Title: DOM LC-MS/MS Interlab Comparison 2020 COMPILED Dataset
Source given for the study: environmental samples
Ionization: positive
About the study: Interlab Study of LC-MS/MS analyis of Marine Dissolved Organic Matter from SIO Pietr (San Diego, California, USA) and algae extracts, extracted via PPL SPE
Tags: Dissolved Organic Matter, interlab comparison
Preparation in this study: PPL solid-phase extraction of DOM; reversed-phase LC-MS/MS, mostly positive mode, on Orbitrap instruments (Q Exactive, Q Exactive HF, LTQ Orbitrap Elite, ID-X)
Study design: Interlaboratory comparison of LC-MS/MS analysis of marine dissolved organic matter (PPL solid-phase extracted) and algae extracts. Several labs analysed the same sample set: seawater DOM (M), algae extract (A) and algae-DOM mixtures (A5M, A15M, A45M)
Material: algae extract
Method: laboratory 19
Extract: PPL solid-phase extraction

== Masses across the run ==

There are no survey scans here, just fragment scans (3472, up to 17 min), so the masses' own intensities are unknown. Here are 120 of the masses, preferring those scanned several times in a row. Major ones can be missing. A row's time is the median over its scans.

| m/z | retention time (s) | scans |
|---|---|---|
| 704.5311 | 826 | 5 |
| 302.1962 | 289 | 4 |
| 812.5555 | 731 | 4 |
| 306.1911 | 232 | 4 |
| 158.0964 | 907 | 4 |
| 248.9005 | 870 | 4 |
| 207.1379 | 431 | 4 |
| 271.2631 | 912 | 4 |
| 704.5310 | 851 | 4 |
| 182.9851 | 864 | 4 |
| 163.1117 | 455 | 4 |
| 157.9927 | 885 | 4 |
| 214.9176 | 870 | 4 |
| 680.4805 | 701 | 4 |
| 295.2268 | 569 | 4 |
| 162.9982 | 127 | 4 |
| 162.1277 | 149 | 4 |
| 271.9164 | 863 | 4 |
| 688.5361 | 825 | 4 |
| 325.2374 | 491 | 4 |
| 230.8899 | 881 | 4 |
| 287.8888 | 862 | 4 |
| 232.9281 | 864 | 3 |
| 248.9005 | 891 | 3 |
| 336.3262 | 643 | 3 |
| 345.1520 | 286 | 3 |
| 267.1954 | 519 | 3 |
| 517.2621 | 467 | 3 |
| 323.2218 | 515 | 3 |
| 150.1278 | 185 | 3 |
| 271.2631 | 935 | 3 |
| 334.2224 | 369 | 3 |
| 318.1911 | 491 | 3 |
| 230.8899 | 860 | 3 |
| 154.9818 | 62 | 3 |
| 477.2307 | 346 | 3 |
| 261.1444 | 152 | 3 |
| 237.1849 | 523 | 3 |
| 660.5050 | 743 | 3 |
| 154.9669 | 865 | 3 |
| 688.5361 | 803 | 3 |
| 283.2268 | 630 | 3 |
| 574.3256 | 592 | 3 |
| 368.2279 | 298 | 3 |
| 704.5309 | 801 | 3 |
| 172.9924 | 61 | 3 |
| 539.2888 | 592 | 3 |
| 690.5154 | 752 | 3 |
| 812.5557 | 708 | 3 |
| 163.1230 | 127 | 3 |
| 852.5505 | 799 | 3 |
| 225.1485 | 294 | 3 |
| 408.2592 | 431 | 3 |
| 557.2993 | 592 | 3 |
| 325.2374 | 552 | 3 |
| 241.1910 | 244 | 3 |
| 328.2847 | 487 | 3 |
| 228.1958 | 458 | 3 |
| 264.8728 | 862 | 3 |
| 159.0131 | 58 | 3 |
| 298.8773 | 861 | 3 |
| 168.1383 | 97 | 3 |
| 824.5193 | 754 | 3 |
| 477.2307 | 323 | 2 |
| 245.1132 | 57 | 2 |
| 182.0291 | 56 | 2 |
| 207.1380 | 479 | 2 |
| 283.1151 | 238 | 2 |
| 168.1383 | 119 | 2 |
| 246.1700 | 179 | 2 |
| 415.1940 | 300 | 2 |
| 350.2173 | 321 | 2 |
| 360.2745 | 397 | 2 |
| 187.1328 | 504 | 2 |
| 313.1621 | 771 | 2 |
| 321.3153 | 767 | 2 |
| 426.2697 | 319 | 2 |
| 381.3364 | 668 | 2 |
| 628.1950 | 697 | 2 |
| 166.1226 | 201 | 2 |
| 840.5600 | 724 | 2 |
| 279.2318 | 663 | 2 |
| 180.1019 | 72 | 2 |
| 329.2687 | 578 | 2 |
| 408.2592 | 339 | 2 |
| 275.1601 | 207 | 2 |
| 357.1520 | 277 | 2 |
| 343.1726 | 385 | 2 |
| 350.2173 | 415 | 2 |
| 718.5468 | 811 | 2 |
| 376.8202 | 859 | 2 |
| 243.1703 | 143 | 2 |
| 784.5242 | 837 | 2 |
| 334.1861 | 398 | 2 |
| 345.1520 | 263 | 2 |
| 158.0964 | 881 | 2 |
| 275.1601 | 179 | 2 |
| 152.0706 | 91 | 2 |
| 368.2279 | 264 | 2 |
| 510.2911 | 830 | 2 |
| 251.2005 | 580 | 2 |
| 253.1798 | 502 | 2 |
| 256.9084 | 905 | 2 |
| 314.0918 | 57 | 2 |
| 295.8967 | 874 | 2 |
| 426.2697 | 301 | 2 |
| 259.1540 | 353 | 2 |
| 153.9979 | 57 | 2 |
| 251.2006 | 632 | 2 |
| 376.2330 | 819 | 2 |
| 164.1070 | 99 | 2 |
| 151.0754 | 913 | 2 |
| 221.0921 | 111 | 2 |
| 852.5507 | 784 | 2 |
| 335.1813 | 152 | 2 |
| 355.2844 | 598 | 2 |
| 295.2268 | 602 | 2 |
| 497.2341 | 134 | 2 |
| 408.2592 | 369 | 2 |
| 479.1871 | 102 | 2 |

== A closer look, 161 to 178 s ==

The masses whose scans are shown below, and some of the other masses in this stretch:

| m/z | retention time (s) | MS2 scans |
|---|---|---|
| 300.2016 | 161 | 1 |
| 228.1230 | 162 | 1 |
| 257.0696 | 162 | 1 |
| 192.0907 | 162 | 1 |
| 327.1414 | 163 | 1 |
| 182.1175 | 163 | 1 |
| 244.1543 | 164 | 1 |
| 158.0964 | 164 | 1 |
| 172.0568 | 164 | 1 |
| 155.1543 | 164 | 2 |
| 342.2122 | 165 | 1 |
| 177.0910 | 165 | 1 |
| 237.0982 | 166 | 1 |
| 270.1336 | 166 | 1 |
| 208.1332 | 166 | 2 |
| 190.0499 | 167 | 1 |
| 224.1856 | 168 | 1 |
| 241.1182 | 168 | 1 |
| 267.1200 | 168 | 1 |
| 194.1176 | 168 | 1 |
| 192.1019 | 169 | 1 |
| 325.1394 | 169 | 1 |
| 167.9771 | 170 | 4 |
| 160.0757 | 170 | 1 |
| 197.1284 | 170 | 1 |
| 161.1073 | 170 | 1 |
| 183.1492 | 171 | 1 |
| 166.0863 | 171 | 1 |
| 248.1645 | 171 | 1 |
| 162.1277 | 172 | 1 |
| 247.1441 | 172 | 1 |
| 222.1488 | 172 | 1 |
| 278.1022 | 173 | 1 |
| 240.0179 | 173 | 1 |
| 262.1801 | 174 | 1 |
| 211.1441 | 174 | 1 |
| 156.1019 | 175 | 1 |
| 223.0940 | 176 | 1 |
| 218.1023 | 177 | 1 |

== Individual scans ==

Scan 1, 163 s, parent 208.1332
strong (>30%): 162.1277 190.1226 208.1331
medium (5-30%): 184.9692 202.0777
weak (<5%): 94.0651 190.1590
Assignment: Ion formula C12H18NO2+; adduct and structure open.
Fragment ions:
162.1277 C11H16N+ (loss of CH2O2)
190.1226 C12H16NO+ (loss of H2O)
208.1331 C12H18NO2+ precursor

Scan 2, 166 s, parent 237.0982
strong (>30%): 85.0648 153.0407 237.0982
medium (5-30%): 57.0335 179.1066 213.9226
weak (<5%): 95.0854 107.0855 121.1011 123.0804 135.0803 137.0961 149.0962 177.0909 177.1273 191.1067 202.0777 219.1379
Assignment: Best ion formula, uncertain: C10H13N4O3+.
Fragment ions:
57.0335 C3H5O+ (loss of C7H8N4O2)
85.0648 C5H9O+ (loss of C5H4N4O2)
153.0407 C5H5N4O2+ (loss of C5H8O)
237.0982 C10H13N4O3+ precursor

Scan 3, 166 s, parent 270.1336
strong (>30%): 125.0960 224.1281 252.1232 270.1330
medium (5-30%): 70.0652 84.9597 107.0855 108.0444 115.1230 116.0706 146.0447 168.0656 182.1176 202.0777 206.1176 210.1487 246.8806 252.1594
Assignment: Ion formula C13H20NO5+; adduct and structure open.
Fragment ions:
70.0652 C4H8N+
107.0855 C8H11+ (loss of C5H9NO5)
108.0444 C6H6NO+ (loss of C7H14O4)
116.0706 C5H10NO2+ (loss of C8H10O3)
146.0447 C5H8NO4+ (loss of C8H12O)
168.0656 C8H10NO3+ (loss of C5H10O2)
182.1176 C10H16NO2+ (loss of C3H4O3)
206.1176 C12H16NO2+ (loss of CH2O2 + H2O)
224.1281 C12H18NO3+ (loss of CH2O2)
252.1232 C13H18NO4+ (loss of H2O)
270.1330 C13H20NO5+ precursor

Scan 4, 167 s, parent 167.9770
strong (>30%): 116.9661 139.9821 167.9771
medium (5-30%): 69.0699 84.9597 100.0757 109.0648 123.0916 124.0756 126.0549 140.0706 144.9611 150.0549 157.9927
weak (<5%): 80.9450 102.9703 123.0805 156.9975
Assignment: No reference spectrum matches. Formula: undetermined. Precursor loses CO to 139.9821.

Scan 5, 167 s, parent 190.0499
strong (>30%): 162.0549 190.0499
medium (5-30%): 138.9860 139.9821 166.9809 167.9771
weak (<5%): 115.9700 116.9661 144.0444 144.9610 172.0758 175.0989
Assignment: [M+H]+ of C10H7NO3, probably Kynurenic acid, O=C(O)c1cc(=O)c2ccccc2[nH]1.
Fragment ions:
162.0549 C9H8NO2+ (loss of CO)
190.0499 C10H8NO3+ precursor
Chance of each structure for C10H7NO3 [M+H]+:
Kynurenic acid, O=C(O)c1cc(=O)c2ccccc2[nH]1 (0.80)
something else (0.20)

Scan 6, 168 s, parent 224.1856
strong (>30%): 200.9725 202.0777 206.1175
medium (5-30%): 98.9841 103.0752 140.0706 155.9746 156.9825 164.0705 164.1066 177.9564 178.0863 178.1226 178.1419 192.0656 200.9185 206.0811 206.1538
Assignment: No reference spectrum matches. Formula: undetermined.

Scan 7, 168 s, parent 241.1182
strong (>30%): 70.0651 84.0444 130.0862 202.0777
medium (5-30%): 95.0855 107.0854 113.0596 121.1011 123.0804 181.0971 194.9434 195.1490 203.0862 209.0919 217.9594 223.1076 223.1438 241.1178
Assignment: Likely formula C11H16N2O4 ([M+H]+, ion C11H17N2O4+). Likely class: Carboxylic acids and derivatives.
Fragment ions:
70.0651 C4H8N+ (loss of C7H9NO4)
84.0444 C4H6NO+ (loss of C7H11NO3)
95.0855 C7H11+ (loss of C4H6N2O4)
107.0854 C8H11+ (loss of C3H6N2O4)
113.0596 C6H9O2+ (loss of C5H8N2O2)
130.0862 C6H12NO2+ (loss of C5H5NO2)
181.0971 C9H13N2O2+ (loss of C2H4O2)
209.0919 C10H13N2O3+ (loss of CH4O)
223.1076 C11H15N2O3+ (loss of H2O)
241.1178 C11H17N2O4+ precursor

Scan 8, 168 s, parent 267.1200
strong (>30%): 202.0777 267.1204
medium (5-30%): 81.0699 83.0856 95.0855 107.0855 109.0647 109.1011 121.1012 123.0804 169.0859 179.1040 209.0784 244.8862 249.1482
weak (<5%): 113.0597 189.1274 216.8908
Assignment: Likely formula C12H20O5 ([M+Na]+, ion C12H20NaO5+).
Fragment ions:
81.0699 C6H9+ (loss of C6H11NaO5)
83.0856 C6H11+ (loss of C6H9NaO5)
95.0855 C7H11+ (loss of C5H9NaO5)
107.0855 C8H11+ (loss of C4H9NaO5)
109.0647 C7H9O+ (loss of C5H11NaO4)
109.1011 C8H13+ (loss of C4H7NaO5)
113.0597 C6H9O2+ (loss of C6H11NaO3)
169.0859 C9H13O3+ (loss of C3H7NaO2)
179.1040 C9H16NaO2+ (loss of C3H4O3)
209.0784 C9H14NaO4+ (loss of C3H6O)
267.1204 C12H20NaO5+ precursor

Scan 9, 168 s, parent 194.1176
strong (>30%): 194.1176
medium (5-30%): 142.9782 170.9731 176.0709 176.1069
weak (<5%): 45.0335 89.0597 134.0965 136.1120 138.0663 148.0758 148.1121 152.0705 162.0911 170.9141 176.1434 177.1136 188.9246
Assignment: Best ion formula, uncertain: C11H16NO2+.

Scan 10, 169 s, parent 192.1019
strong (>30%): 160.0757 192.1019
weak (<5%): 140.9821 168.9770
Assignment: Ion formula C11H14NO2+; adduct and structure open.
Fragment ions:
160.0757 C10H10NO+ (loss of CH4O)
192.1019 C11H14NO2+ precursor

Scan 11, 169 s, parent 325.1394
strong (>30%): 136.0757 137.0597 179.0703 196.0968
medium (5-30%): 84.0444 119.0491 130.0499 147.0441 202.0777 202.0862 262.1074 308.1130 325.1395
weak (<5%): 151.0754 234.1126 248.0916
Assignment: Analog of Glutamyltyrosine (NC(CCC(=O)NC(Cc1ccc(O)cc1)C(=O)O)C(=O)O); mass difference +14.0157, +CH2. Likely C15H20N2O6, observed as [M+H]+. Suggests one more CH2 (methylated form or homolog).
Fragment ions:
84.0444 C4H6NO+
119.0491 C8H7O+
130.0499 C5H8NO3+ (loss of C10H13NO3)
136.0757 C8H10NO+ (loss of C7H11NO5)
137.0597 C8H9O2+ (loss of C7H12N2O4)
147.0441 C9H7O2+ (loss of C6H14N2O4)
179.0703 C10H11O3+ (loss of C5H10N2O3)
196.0968 C10H14NO3+ (loss of C5H7NO3)
248.0916 C13H14NO4+ (loss of C2H7NO2)
262.1074 C14H16NO4+ (loss of CH5NO2)
308.1130 C15H18NO6+ (loss of NH3)
325.1395 C15H21N2O6+ precursor

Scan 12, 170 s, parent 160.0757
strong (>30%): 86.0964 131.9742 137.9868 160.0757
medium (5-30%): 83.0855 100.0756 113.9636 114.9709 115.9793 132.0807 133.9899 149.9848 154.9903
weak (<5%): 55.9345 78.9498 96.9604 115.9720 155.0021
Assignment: Ion formula C10H10NO+; adduct and structure open. Possibly formed in the source. Much of the strong signal is not assigned to this ion.

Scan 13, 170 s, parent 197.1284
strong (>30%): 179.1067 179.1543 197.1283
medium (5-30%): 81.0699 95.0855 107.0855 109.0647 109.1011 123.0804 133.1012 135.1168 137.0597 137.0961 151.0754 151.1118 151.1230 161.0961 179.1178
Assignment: Ion formula C10H17N2O2+; adduct and structure open.
Fragment ions:
81.0699 C6H9+ (loss of C4H8N2O2)
95.0855 C7H11+ (loss of C3H6N2O2)
107.0855 C8H11+ (loss of C2H6N2O2)
109.0647 C7H9O+ (loss of C3H8N2O)
109.1011 C8H13+ (loss of C2H4N2O2)
137.0597 C8H9O2+ (loss of C2H8N2)
151.0754 C9H11O2+ (loss of CH6N2)
151.1230 C9H15N2+ (loss of CH2O2)
179.1178 C10H15N2O+ (loss of H2O)
197.1283 C10H17N2O2+ precursor

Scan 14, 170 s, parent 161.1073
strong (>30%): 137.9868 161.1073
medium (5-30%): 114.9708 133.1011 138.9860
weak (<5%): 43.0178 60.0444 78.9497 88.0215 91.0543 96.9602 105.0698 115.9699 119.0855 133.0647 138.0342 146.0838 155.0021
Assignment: Best ion formula, uncertain: C10H13N2+. Another ion of the same compound would help confirm this.

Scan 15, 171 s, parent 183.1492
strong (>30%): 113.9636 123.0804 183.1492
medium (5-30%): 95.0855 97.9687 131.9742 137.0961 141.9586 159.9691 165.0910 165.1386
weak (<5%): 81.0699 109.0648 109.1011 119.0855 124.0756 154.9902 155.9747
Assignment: Best ion formula, uncertain: C10H19N2O+.

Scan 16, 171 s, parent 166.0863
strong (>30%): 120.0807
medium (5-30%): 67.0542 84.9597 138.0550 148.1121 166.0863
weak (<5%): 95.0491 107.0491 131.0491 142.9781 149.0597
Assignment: Level 3: C9H11NO2 | [M+H]+ | Phenylalanine or isomer | c1(CC(N)C(=O)O)ccccc1.
Fragment ions:
107.0491 C7H7O+ (loss of C2H5NO)
120.0807 C8H10N+ (loss of CH2O2)
131.0491 C9H7O+ (loss of H2O + NH3)
149.0597 C9H9O2+ (loss of NH3)
166.0863 C9H12NO2+ precursor

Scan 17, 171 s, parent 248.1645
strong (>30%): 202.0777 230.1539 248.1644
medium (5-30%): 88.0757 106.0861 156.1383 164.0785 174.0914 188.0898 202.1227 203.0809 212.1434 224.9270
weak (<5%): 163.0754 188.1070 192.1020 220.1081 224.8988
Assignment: Ion formula C15H22NO2+; adduct and structure open.
Fragment ions:
88.0757 C4H10NO+ (loss of C11H12O)
106.0861 C4H12NO2+ (loss of C11H10)
156.1383 C9H18NO+ (loss of C6H4O)
163.0754 C10H11O2+ (loss of C5H11N)
174.0914 C11H12NO+ (loss of C4H10O)
188.1070 C12H14NO+ (loss of C3H8O)
192.1020 C11H14NO2+ (loss of C4H8)
202.1227 C13H16NO+ (loss of C2H6O)
212.1434 C15H18N+ (loss of 2 H2O)
230.1539 C15H20NO+ (loss of H2O)
248.1644 C15H22NO2+ precursor

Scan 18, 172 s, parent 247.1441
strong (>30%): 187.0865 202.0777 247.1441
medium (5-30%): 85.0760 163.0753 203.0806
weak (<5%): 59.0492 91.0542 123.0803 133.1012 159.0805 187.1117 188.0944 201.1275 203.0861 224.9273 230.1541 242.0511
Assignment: Ion formula C14H19N2O2+; adduct and structure open. This scan alone may not settle the call.
Fragment ions:
59.0492 C3H7O+ (loss of C11H12N2O)
85.0760 C4H9N2+ (loss of C10H10O2)
91.0542 C7H7+ (loss of C7H12N2O2)
133.1012 C10H13+ (loss of C4H6N2O2)
159.0805 C11H11O+ (loss of C3H8N2O)
163.0753 C10H11O2+ (loss of C4H8N2)
187.0865 C11H11N2O+ (loss of C3H8O)
187.1117 C13H15O+ (loss of CH4N2O)
188.0944 C11H12N2O+•
247.1441 C14H19N2O2+ precursor

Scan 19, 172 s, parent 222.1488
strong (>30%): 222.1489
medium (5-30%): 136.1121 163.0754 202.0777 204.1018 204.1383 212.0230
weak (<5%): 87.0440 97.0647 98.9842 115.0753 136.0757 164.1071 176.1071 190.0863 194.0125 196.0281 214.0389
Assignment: Best ion formula, uncertain: C13H20NO2+.
Fragment ions:
87.0440 C4H7O2+ (loss of C9H13N)
97.0647 C6H9O+ (loss of C7H11NO)
115.0753 C6H11O2+ (loss of C7H9N)
136.0757 C8H10NO+ (loss of C5H10O)
136.1121 C9H14N+ (loss of C4H6O2)
163.0754 C10H11O2+ (loss of C3H9N)
164.1071 C10H14NO+ (loss of C3H6O)
176.1071 C11H14NO+ (loss of C2H6O)
204.1383 C13H18NO+ (loss of H2O)
222.1489 C13H20NO2+ precursor

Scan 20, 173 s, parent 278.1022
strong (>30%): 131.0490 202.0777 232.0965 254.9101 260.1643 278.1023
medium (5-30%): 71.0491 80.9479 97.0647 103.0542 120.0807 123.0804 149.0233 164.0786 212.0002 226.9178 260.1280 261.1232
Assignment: Best ion formula, uncertain: C14H16NO5+.
Fragment ions:
71.0491 C4H7O+
97.0647 C6H9O+ (loss of C8H7NO4)
103.0542 C8H7+ (loss of C6H9NO5)
120.0807 C8H10N+ (loss of C6H6O5)
131.0490 C9H7O+ (loss of C5H9NO4)
149.0233 C8H5O3+ (loss of C6H11NO2)
232.0965 C13H14NO3+ (loss of CH2O2)
278.1023 C14H16NO5+ precursor

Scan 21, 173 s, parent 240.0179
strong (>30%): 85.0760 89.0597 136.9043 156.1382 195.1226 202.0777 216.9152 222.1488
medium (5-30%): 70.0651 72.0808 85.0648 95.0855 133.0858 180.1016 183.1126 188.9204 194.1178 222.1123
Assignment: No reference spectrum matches. Formula: undetermined. Small ions: 89.0597 C4H9O2+, 85.0648 C5H9O+, 72.0808 C4H10N+, 70.0651 C4H8N+.

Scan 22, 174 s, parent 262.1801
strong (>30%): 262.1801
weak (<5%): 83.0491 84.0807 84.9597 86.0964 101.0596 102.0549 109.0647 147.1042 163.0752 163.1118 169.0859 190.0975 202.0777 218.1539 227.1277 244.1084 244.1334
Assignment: Best ion formula, uncertain: C16H24NO2+. This scan alone may not settle the call.
Fragment ions:
83.0491 C5H7O+ (loss of C11H17NO)
84.0807 C5H10N+ (loss of C11H14O2)
86.0964 C5H12N+ (loss of C11H12O2)
101.0596 C5H9O2+ (loss of C11H15N)
102.0549 C4H8NO2+ (loss of C12H16)
109.0647 C7H9O+ (loss of C9H15NO)
147.1042 C10H13N+•
163.0752 C10H11O2+ (loss of C6H13N)
163.1118 C11H15O+ (loss of C5H9NO)
218.1539 C14H20NO+ (loss of C2H4O)
262.1801 C16H24NO2+ precursor

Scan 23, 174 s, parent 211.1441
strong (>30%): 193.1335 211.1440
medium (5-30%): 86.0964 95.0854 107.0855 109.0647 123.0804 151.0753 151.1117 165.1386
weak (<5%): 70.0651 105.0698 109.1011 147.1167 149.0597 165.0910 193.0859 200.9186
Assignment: Likely formula C11H18N2O2 ([M+H]+, ion C11H19N2O2+).
Fragment ions:
70.0651 C4H8N+ (loss of C7H11NO2)
86.0964 C5H12N+ (loss of C6H7NO2)
95.0854 C7H11+ (loss of C4H8N2O2)
105.0698 C8H9+ (loss of C3H10N2O2)
107.0855 C8H11+ (loss of C3H8N2O2)
109.0647 C7H9O+ (loss of C4H10N2O)
109.1011 C8H13+ (loss of C3H6N2O2)
151.0753 C9H11O2+ (loss of C2H8N2)
151.1117 C10H15O+ (loss of CH4N2O)
165.0910 C10H13O2+ (loss of CH6N2)
165.1386 C10H17N2+ (loss of CH2O2)
193.1335 C11H17N2O+ (loss of H2O)
211.1440 C11H19N2O2+ precursor
Chance of each structure for C11H18N2O2 [M+H]+:
Cyclo(proline-leucine), CC(C)CC1NC(=O)C2CCCN2C1=O (0.44)
something else (0.56)

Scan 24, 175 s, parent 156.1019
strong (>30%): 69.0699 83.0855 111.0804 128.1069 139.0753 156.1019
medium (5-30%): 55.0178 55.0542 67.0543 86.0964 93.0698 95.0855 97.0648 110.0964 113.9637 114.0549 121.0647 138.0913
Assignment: Ion formula C8H14NO2+; adduct and structure open.
Fragment ions:
55.0178 C3H3O+ (loss of C5H11NO)
55.0542 C4H7+ (loss of C4H7NO2)
67.0543 C5H7+ (loss of C3H7NO2)
69.0699 C5H9+ (loss of C3H5NO2)
83.0855 C6H11+ (loss of C2H3NO2)
86.0964 C5H12N+ (loss of C3H2O2)
93.0698 C7H9+ (loss of CH5NO2)
95.0855 C7H11+ (loss of CH3NO2)
97.0648 C6H9O+ (loss of C2H5NO)
110.0964 C7H12N+ (loss of CH2O2)
111.0804 C7H11O+ (loss of CH3NO)
114.0549 C5H8NO2+ (loss of C3H6)
121.0647 C8H9O+ (loss of H2O + NH3)
128.1069 C7H14NO+ (loss of CO)
138.0913 C8H12NO+ (loss of H2O)
139.0753 C8H11O2+ (loss of NH3)
156.1019 C8H14NO2+ precursor

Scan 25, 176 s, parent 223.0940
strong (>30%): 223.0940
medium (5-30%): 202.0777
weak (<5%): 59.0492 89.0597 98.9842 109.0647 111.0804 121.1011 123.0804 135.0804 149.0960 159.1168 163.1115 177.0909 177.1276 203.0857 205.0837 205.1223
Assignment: Best ion formula, uncertain: C10H16NaO4+. This scan alone may not settle the call.

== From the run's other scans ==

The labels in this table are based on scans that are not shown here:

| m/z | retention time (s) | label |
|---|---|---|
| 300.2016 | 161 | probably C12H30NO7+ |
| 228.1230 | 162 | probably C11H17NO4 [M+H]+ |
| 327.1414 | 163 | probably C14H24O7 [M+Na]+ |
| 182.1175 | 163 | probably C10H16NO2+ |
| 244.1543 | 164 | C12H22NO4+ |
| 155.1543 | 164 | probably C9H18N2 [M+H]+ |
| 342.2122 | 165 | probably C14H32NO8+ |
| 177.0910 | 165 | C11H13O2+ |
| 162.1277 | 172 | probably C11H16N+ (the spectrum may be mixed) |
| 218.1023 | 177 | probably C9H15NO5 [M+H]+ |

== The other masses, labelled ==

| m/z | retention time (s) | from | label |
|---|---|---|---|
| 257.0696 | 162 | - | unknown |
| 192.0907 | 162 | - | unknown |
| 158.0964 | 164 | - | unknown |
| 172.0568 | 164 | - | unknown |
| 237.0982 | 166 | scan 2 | tentatively C10H13N4O3+ |
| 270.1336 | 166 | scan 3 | C13H20NO5+ |
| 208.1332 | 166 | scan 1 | C12H18NO2+ |
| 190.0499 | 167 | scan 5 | likely Kynurenic acid, C10H7NO3 [M+H]+ |
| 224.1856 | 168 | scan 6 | unknown |
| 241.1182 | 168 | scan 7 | probably C11H16N2O4 [M+H]+ |
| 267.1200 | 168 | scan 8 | probably C12H20O5 [M+Na]+ |
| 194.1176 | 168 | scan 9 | tentatively C11H16NO2+ |
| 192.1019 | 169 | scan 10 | C11H14NO2+ |
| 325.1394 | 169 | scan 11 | probably C15H20N2O6 [M+H]+ |
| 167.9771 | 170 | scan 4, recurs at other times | unknown (perhaps background, or a peak's tail) |
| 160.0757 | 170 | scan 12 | probably C10H10NO+ (the spectrum may be mixed) |
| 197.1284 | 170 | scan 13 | C10H17N2O2+ |
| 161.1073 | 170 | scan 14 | tentatively C10H13N2+ |
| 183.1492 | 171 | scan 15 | tentatively C10H19N2O+ |
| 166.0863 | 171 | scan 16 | tentatively Phenylalanine or an isomer, C9H11NO2 [M+H]+ |
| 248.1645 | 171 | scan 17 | C15H22NO2+ |
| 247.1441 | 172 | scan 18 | probably C14H19N2O2+ |
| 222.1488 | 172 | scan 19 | tentatively C13H20NO2+ |
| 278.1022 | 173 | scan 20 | tentatively C14H16NO5+ |
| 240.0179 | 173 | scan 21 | unknown |
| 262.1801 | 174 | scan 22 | tentatively C16H24NO2+ |
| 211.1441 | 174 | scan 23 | probably C11H18N2O2 [M+H]+ |
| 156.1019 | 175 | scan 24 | C8H14NO2+ |
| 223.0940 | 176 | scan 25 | tentatively C10H16NaO4+ |